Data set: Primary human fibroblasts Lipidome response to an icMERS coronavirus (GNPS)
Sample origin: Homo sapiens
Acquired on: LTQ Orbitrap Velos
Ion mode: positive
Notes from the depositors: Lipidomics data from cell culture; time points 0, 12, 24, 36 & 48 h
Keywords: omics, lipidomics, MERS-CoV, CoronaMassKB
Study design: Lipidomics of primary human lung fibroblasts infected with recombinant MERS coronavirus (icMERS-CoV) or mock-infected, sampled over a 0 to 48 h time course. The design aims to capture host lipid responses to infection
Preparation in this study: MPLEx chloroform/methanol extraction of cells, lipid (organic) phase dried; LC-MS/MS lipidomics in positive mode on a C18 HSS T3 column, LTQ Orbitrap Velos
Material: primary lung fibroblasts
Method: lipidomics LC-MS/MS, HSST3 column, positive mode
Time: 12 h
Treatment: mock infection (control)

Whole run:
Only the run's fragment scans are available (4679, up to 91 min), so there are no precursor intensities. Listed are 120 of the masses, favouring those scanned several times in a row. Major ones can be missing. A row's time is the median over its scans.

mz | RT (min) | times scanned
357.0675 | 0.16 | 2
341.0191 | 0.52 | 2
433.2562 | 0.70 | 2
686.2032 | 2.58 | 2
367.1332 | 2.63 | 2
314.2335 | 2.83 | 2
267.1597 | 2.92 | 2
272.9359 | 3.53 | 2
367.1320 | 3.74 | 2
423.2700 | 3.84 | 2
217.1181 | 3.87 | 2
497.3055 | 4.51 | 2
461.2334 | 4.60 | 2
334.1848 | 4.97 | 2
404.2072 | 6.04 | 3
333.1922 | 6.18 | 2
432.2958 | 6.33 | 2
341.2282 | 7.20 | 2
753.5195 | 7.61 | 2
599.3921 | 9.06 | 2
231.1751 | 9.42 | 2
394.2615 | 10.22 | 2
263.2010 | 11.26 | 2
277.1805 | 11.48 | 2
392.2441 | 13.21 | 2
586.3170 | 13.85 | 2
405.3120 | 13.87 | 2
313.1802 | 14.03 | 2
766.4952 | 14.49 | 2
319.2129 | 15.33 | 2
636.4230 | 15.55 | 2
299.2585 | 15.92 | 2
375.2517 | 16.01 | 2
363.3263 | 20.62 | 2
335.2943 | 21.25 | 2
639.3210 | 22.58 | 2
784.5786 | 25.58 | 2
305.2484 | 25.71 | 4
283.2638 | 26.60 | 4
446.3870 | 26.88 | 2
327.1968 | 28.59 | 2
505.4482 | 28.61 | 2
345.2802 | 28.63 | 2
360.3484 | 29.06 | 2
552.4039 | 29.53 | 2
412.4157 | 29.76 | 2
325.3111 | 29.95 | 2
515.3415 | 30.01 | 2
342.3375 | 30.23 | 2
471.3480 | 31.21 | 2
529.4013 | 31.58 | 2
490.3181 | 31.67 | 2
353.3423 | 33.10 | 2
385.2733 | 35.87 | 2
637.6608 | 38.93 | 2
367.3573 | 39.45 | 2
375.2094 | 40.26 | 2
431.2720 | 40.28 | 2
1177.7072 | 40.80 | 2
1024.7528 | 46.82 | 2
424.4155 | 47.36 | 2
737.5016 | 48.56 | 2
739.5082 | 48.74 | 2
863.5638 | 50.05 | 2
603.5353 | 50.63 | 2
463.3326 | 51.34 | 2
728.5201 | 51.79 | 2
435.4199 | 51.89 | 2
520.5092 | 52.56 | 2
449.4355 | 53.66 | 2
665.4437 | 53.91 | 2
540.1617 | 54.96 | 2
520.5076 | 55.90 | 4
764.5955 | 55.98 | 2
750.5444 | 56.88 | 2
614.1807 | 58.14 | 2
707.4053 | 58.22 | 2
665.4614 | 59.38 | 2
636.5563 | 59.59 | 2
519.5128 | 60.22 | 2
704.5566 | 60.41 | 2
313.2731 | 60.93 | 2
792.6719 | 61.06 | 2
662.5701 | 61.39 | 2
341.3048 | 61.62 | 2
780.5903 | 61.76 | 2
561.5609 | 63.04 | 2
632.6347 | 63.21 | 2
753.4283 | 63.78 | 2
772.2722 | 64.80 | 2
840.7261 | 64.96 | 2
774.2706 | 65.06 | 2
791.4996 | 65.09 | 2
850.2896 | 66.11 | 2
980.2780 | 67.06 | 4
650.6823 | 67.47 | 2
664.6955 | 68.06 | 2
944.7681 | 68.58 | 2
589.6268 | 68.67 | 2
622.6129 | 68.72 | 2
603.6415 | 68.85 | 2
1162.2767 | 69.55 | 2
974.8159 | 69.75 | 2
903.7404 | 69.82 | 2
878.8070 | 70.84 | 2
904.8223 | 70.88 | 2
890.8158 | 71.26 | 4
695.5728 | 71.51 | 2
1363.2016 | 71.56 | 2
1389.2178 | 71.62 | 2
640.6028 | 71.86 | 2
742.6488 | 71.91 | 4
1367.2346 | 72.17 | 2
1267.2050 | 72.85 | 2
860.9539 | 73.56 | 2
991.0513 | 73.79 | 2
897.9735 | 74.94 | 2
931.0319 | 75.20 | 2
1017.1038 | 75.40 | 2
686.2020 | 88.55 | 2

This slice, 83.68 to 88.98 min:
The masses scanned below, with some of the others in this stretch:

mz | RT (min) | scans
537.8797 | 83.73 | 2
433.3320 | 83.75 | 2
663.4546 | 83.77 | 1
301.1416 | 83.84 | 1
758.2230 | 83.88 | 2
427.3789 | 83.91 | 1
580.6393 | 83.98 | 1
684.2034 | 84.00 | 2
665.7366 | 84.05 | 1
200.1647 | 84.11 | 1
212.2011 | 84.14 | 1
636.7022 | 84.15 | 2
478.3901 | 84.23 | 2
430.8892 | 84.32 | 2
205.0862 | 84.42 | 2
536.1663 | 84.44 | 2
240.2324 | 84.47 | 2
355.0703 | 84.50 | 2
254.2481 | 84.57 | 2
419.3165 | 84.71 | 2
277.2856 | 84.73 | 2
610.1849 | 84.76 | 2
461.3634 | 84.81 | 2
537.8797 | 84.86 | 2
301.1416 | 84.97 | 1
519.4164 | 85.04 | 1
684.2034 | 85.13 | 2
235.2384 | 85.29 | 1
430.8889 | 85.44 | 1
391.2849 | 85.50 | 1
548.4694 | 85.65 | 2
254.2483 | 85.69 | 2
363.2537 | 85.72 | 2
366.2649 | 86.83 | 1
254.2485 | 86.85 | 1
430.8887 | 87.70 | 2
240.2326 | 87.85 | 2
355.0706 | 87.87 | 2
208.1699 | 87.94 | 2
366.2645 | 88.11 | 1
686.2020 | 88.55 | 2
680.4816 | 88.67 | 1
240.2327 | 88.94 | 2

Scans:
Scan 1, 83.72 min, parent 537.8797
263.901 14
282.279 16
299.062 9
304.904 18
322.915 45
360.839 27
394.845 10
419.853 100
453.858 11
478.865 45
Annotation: Reads as inorganic or metal-containing ion.

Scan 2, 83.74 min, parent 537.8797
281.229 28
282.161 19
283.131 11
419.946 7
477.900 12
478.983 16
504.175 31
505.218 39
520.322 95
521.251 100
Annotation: Reads as inorganic or metal-containing ion. A better scan would help confirm this.

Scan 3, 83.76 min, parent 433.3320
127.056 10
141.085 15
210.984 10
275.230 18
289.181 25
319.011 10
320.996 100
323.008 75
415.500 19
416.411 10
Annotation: Best ion formula, uncertain: C27H45O4+. Some main peaks are unassigned, so the spectrum may be mixed.

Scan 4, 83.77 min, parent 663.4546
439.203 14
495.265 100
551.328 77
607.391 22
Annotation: [M+H]+ of C42H63O4P; probably Tris(2,4-di-tert-butylphenyl)phosphate, CC(C)(C)c1ccc(OP(=O)(Oc2ccc(C(C)(C)C)cc2C(C)(C)C)Oc2ccc(C(C)(C)C)cc2C(C)(C)C)c(C(C)(C)C)c1 or a near isomer. Class: Organic phosphoric acids and derivatives.
Structure candidates for C42H63O4P [M+H]+, most likely first:
0.49 Tris(2,4-di-tert-butylphenyl)phosphate, CC(C)(C)c1ccc(OP(=O)(Oc2ccc(C(C)(C)C)cc2C(C)(C)C)Oc2ccc(C(C)(C)C)cc2C(C)(C)C)c(C(C)(C)C)c1
0.04 tris(3,5-ditert-butylphenyl) phosphate, CC(C)(C)c1cc(OP(=O)(Oc2cc(C(C)(C)C)cc(C(C)(C)C)c2)Oc2cc(C(C)(C)C)cc(C(C)(C)C)c2)cc(C(C)(C)C)c1
0.47 something else
Assigned peaks:
439.203 = C26H32O4P+
495.265 = C30H40O4P+ (C12H24 lost)
551.328 = C34H48O4P+ (C8H16 lost)
607.391 = C38H56O4P+ (C4H8 lost)

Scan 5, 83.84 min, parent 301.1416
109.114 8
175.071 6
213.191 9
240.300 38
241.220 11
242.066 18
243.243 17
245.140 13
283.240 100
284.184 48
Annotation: Composition C16H22NaO4+; not identified further. This ion alone may not settle the call.

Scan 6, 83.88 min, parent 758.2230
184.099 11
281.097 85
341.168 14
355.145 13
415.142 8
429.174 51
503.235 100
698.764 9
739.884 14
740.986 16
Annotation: Reads as siloxane background ion. A better scan would help confirm this.

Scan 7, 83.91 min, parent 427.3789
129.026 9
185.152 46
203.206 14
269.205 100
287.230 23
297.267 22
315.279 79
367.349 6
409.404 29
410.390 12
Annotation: Best ion formula, uncertain: C26H51O4+. Some main peaks are unassigned, so the spectrum may be mixed.

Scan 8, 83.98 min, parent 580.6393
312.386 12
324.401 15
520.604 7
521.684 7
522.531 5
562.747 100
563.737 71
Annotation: Best ion formula, uncertain: C39H82NO+. A better scan would help confirm this.

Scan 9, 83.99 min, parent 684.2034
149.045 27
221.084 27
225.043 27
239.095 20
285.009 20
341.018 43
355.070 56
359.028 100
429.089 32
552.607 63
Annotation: Reads as siloxane background ion.

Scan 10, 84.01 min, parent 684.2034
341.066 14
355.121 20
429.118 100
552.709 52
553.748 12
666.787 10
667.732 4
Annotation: Reads as siloxane background ion. A better scan would help confirm this.

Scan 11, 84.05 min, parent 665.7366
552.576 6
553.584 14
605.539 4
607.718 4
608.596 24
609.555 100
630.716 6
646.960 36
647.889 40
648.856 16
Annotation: Reads as inorganic or metal-containing ion. A better scan would help confirm this.

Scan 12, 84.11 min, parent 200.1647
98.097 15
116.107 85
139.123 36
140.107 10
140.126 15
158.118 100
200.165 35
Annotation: C11H22NO2+; most likely C11H21NO2 as [M+H]+. No structure assigned.
Assigned peaks:
98.097 = C6H12N+ (C5H10O2 lost)
116.107 = C6H14NO+ (C5H8O lost)
140.107 = C8H14NO+ (C3H8O lost)
158.118 = C8H16NO2+ (C3H6 lost)
200.165 = precursor

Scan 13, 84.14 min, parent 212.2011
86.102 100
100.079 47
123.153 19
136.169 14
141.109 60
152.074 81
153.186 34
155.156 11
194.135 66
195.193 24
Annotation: Best ion formula, uncertain: C13H26NO+. Some main peaks are unassigned, so the spectrum may be mixed.

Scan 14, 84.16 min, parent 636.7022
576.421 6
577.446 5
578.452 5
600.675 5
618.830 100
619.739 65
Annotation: Best ion formula, uncertain: C43H90NO+.

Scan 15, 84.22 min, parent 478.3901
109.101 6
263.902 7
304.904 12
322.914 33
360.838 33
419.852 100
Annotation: Best ion formula, uncertain: C29H52NO4+. A better scan would help confirm this. Some main peaks are unassigned, so the spectrum may be mixed.

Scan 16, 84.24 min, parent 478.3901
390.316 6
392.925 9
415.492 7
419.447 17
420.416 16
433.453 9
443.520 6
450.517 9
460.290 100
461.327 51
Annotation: Best ion formula, uncertain: C29H52NO4+. A better scan would help confirm this. Some main peaks are unassigned, so the spectrum may be mixed.

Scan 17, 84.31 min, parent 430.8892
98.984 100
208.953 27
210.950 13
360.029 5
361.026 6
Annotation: Reads as inorganic or metal-containing ion.

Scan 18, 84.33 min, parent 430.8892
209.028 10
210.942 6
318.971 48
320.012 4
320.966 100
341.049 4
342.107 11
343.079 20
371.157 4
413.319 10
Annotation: Reads as inorganic or metal-containing ion.

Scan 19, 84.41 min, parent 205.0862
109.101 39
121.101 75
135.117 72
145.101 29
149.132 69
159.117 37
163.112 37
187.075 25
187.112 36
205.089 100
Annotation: Composition C12H13O3+; not identified further. A better scan would help confirm this.

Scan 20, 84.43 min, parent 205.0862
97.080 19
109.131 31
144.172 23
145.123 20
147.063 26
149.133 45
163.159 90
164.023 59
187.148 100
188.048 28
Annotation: Composition C12H13O3+; not identified further. A better scan would help confirm this. Some main peaks are unassigned, so the spectrum may be mixed.

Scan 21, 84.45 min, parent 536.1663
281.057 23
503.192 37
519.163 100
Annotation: Reads as siloxane background ion. A better scan would help confirm this.

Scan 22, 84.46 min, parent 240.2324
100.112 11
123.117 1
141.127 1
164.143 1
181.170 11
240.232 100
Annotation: Best ion formula, uncertain: C15H30NO+.
Assigned peaks:
100.112 = C6H14N+ (C9H16O lost)
123.117 = C9H15+ (C6H15NO lost)
141.127 = C9H17O+ (C6H13N lost)
240.232 = precursor

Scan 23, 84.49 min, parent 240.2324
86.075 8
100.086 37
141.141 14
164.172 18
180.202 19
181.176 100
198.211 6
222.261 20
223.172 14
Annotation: Best ion formula, uncertain: C15H30NO+. A better scan would help confirm this. Some main peaks are unassigned, so the spectrum may be mixed.

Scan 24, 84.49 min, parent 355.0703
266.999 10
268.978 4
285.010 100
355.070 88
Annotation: Reads as siloxane background ion.

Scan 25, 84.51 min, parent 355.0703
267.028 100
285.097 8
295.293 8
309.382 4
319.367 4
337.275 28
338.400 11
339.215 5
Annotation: Reads as siloxane background ion. A better scan would help confirm this.

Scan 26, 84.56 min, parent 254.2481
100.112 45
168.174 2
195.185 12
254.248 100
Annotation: C16H32NO+; most likely C16H31NO as [M+H]+. No structure assigned.
Assigned peaks:
100.112 = C6H14N+ (C10H18O lost)
168.174 = C11H22N+ (C5H10O lost)
254.248 = precursor

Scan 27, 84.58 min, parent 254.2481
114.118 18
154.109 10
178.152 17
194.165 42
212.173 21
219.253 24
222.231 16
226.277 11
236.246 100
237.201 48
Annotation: Best ion formula, uncertain: C16H32NO+. A better scan would help confirm this. Some main peaks are unassigned, so the spectrum may be mixed.

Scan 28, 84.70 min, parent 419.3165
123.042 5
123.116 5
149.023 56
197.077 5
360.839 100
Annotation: Best ion formula, uncertain: C26H43O4+. A better scan would help confirm this. Some main peaks are unassigned, so the spectrum may be mixed.

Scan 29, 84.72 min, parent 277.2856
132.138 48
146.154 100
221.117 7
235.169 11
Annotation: Small ions: 146.154 C8H20NO+, 132.138 C7H18NO+. No formula scored well. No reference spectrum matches.

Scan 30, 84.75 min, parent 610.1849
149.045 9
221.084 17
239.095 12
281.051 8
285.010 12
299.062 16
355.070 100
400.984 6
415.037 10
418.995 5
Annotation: Reads as siloxane background ion.

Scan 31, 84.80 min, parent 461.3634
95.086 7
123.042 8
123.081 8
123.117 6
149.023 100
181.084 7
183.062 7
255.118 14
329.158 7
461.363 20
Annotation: C29H49O4+; most likely C29H48O4 as [M+H]+. No structure assigned. Class: Benzene and substituted derivatives. A better scan would help confirm this.
Structure candidates for C29H48O4 [M+H]+, most likely first:
0.19 1-O-decyl 2-O-undecyl benzene-1,2-dicarboxylate, CCCCCCCCCCCOC(=O)c1ccccc1C(=O)OCCCCCCCCCC
0.09 2-henicosoxycarbonylbenzoic acid, CCCCCCCCCCCCCCCCCCCCCOC(=O)c1ccccc1C(=O)O
0.72 something else
Assigned peaks:
95.086 = C7H11+
123.081 = C8H11O+
123.117 = C9H15+
149.023 = C8H5O3+
461.363 = precursor

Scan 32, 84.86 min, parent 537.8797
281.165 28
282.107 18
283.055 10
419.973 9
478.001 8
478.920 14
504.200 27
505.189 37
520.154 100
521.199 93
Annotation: Reads as inorganic or metal-containing ion. A better scan would help confirm this.

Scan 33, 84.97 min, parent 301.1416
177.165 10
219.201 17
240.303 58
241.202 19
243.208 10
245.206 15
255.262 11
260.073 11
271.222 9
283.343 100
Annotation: Best ion formula, uncertain: C16H22NaO4+.

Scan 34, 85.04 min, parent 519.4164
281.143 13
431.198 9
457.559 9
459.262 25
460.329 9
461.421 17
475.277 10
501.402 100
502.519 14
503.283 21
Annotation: Best ion formula, uncertain: C31H55N2O4+.
Assigned peaks:
461.421 = C30H55NO2+•
501.402 = C31H53N2O3+ (H2O lost)

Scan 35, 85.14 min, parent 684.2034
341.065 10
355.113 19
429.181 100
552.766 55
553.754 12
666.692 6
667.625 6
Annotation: Reads as siloxane background ion. A better scan would help confirm this.

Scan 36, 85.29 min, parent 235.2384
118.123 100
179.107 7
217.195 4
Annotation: Best ion formula, uncertain: C12H31N2O2+. The call may need more than this one scan.
Assigned peaks:
118.123 = C6H16NO+ (C6H15NO lost)

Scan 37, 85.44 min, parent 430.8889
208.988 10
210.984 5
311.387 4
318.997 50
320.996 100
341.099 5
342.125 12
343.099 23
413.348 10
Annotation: Reads as inorganic or metal-containing ion. A better scan would help confirm this.

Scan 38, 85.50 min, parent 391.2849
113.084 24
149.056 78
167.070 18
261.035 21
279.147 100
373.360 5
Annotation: Best ion formula, uncertain: C24H39O4+. Some main peaks are unassigned, so the spectrum may be mixed.

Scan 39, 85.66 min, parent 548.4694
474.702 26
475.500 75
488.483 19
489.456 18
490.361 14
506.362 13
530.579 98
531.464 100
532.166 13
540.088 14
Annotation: Best ion formula, uncertain: C34H62NO4+.

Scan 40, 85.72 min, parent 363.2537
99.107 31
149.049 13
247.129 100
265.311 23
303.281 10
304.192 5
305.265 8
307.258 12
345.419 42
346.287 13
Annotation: Composition C22H35O4+; not identified further. A better scan would help confirm this. Some main peaks are unassigned, so the spectrum may be mixed.

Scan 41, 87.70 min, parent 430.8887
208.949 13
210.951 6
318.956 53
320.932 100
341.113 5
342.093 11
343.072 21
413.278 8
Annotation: Reads as inorganic or metal-containing ion. A better scan would help confirm this.

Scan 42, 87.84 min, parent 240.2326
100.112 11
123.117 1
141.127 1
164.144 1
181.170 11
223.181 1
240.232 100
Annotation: Best ion formula, uncertain: C15H30NO+.
Assigned peaks:
100.112 = C6H14N+ (C9H16O lost)
123.117 = C9H15+ (C6H15NO lost)
141.127 = C9H17O+ (C6H13N lost)
240.232 = precursor

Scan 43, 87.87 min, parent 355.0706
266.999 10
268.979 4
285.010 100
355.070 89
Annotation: Reads as siloxane background ion.

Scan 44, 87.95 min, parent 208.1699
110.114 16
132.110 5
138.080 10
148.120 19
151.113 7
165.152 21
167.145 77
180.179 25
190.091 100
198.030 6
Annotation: Composition C13H22NO+; not identified further. A better scan would help confirm this.

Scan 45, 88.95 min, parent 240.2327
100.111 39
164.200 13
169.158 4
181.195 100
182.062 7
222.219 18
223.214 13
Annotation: Composition C15H30NO+; not identified further.
Assigned peaks:
100.111 = C6H14N+ (C9H16O lost)
169.158 = C11H21O+ (C4H9N lost)
181.195 = C13H25+ (C2H5NO lost)

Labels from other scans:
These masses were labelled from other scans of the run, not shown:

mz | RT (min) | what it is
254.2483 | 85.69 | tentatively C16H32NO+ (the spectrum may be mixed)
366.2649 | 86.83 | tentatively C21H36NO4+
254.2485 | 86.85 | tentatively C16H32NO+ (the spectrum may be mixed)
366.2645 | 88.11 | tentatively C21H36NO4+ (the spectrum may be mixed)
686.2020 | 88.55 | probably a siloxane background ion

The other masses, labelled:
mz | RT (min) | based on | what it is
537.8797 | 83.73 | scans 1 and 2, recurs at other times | probably an inorganic or metal-containing ion (perhaps background, or a peak's tail)
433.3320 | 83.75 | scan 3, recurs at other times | tentatively C27H45O4+ (the spectrum may be mixed) (perhaps background, or a peak's tail)
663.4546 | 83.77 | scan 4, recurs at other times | likely Tris(2,4-di-tert-butylphenyl)phosphate or an isomer, C42H63O4P [M+H]+, usually a lab contaminant (perhaps background, or a peak's tail)
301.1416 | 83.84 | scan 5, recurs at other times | probably C16H22NaO4+ (perhaps background, or a peak's tail)
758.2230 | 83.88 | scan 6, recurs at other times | probably a siloxane background ion (perhaps background, or a peak's tail)
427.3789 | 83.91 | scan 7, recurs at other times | tentatively C26H51O4+ (the spectrum may be mixed) (perhaps background, or a peak's tail)
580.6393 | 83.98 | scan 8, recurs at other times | tentatively C39H82NO+ (perhaps background, or a peak's tail)
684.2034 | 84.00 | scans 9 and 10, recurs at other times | probably a siloxane background ion (perhaps background, or a peak's tail)
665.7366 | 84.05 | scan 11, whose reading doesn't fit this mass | not assigned
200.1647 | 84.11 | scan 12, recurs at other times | probably C11H21NO2 [M+H]+ (perhaps background, or a peak's tail)
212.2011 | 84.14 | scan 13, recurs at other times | tentatively C13H26NO+ (the spectrum may be mixed) (perhaps background, or a peak's tail)
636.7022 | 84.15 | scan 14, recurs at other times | tentatively C43H90NO+ (perhaps background, or a peak's tail)
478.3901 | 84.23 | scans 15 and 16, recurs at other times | tentatively C29H52NO4+ (the spectrum may be mixed) (perhaps background, or a peak's tail)
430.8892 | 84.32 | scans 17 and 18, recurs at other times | probably an inorganic or metal-containing ion (perhaps background, or a peak's tail)
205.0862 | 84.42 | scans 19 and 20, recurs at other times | probably C12H13O3+ (perhaps background, or a peak's tail)
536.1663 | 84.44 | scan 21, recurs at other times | probably a siloxane background ion (perhaps background, or a peak's tail)
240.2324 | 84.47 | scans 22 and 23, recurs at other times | tentatively C15H30NO+ (perhaps background, or a peak's tail)
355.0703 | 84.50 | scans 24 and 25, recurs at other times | probably a siloxane background ion (perhaps background, or a peak's tail)
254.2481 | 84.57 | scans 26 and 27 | probably C16H31NO [M+H]+
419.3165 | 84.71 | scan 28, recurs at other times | tentatively C26H43O4+ (the spectrum may be mixed) (perhaps background, or a peak's tail)
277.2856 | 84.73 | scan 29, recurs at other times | not assigned (perhaps background, or a peak's tail)
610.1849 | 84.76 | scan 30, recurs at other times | probably a siloxane background ion (perhaps background, or a peak's tail)
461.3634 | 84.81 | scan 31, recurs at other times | probably C29H48O4 [M+H]+ (perhaps background, or a peak's tail)
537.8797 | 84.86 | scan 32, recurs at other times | probably an inorganic or metal-containing ion (perhaps background, or a peak's tail)
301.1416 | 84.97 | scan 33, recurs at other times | tentatively C16H22NaO4+ (perhaps background, or a peak's tail)
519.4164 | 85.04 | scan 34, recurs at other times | tentatively C31H55N2O4+ (perhaps background, or a peak's tail)
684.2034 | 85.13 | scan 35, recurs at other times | probably a siloxane background ion (perhaps background, or a peak's tail)
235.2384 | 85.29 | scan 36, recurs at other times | tentatively C12H31N2O2+ (perhaps background, or a peak's tail)
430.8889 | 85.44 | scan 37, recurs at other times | probably an inorganic or metal-containing ion (perhaps background, or a peak's tail)
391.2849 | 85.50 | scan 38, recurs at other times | tentatively C24H39O4+ (the spectrum may be mixed) (perhaps background, or a peak's tail)
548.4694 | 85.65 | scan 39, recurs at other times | tentatively C34H62NO4+ (perhaps background, or a peak's tail)
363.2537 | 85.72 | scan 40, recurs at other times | probably C22H35O4+ (the spectrum may be mixed) (perhaps background, or a peak's tail)
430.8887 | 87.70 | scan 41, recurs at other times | probably an inorganic or metal-containing ion (perhaps background, or a peak's tail)
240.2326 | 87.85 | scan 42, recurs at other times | tentatively C15H30NO+ (perhaps background, or a peak's tail)
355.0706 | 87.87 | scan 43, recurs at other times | probably a siloxane background ion (perhaps background, or a peak's tail)
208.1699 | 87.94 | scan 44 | probably C13H22NO+
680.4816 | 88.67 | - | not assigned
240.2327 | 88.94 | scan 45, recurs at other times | C15H30NO+ (perhaps background, or a peak's tail)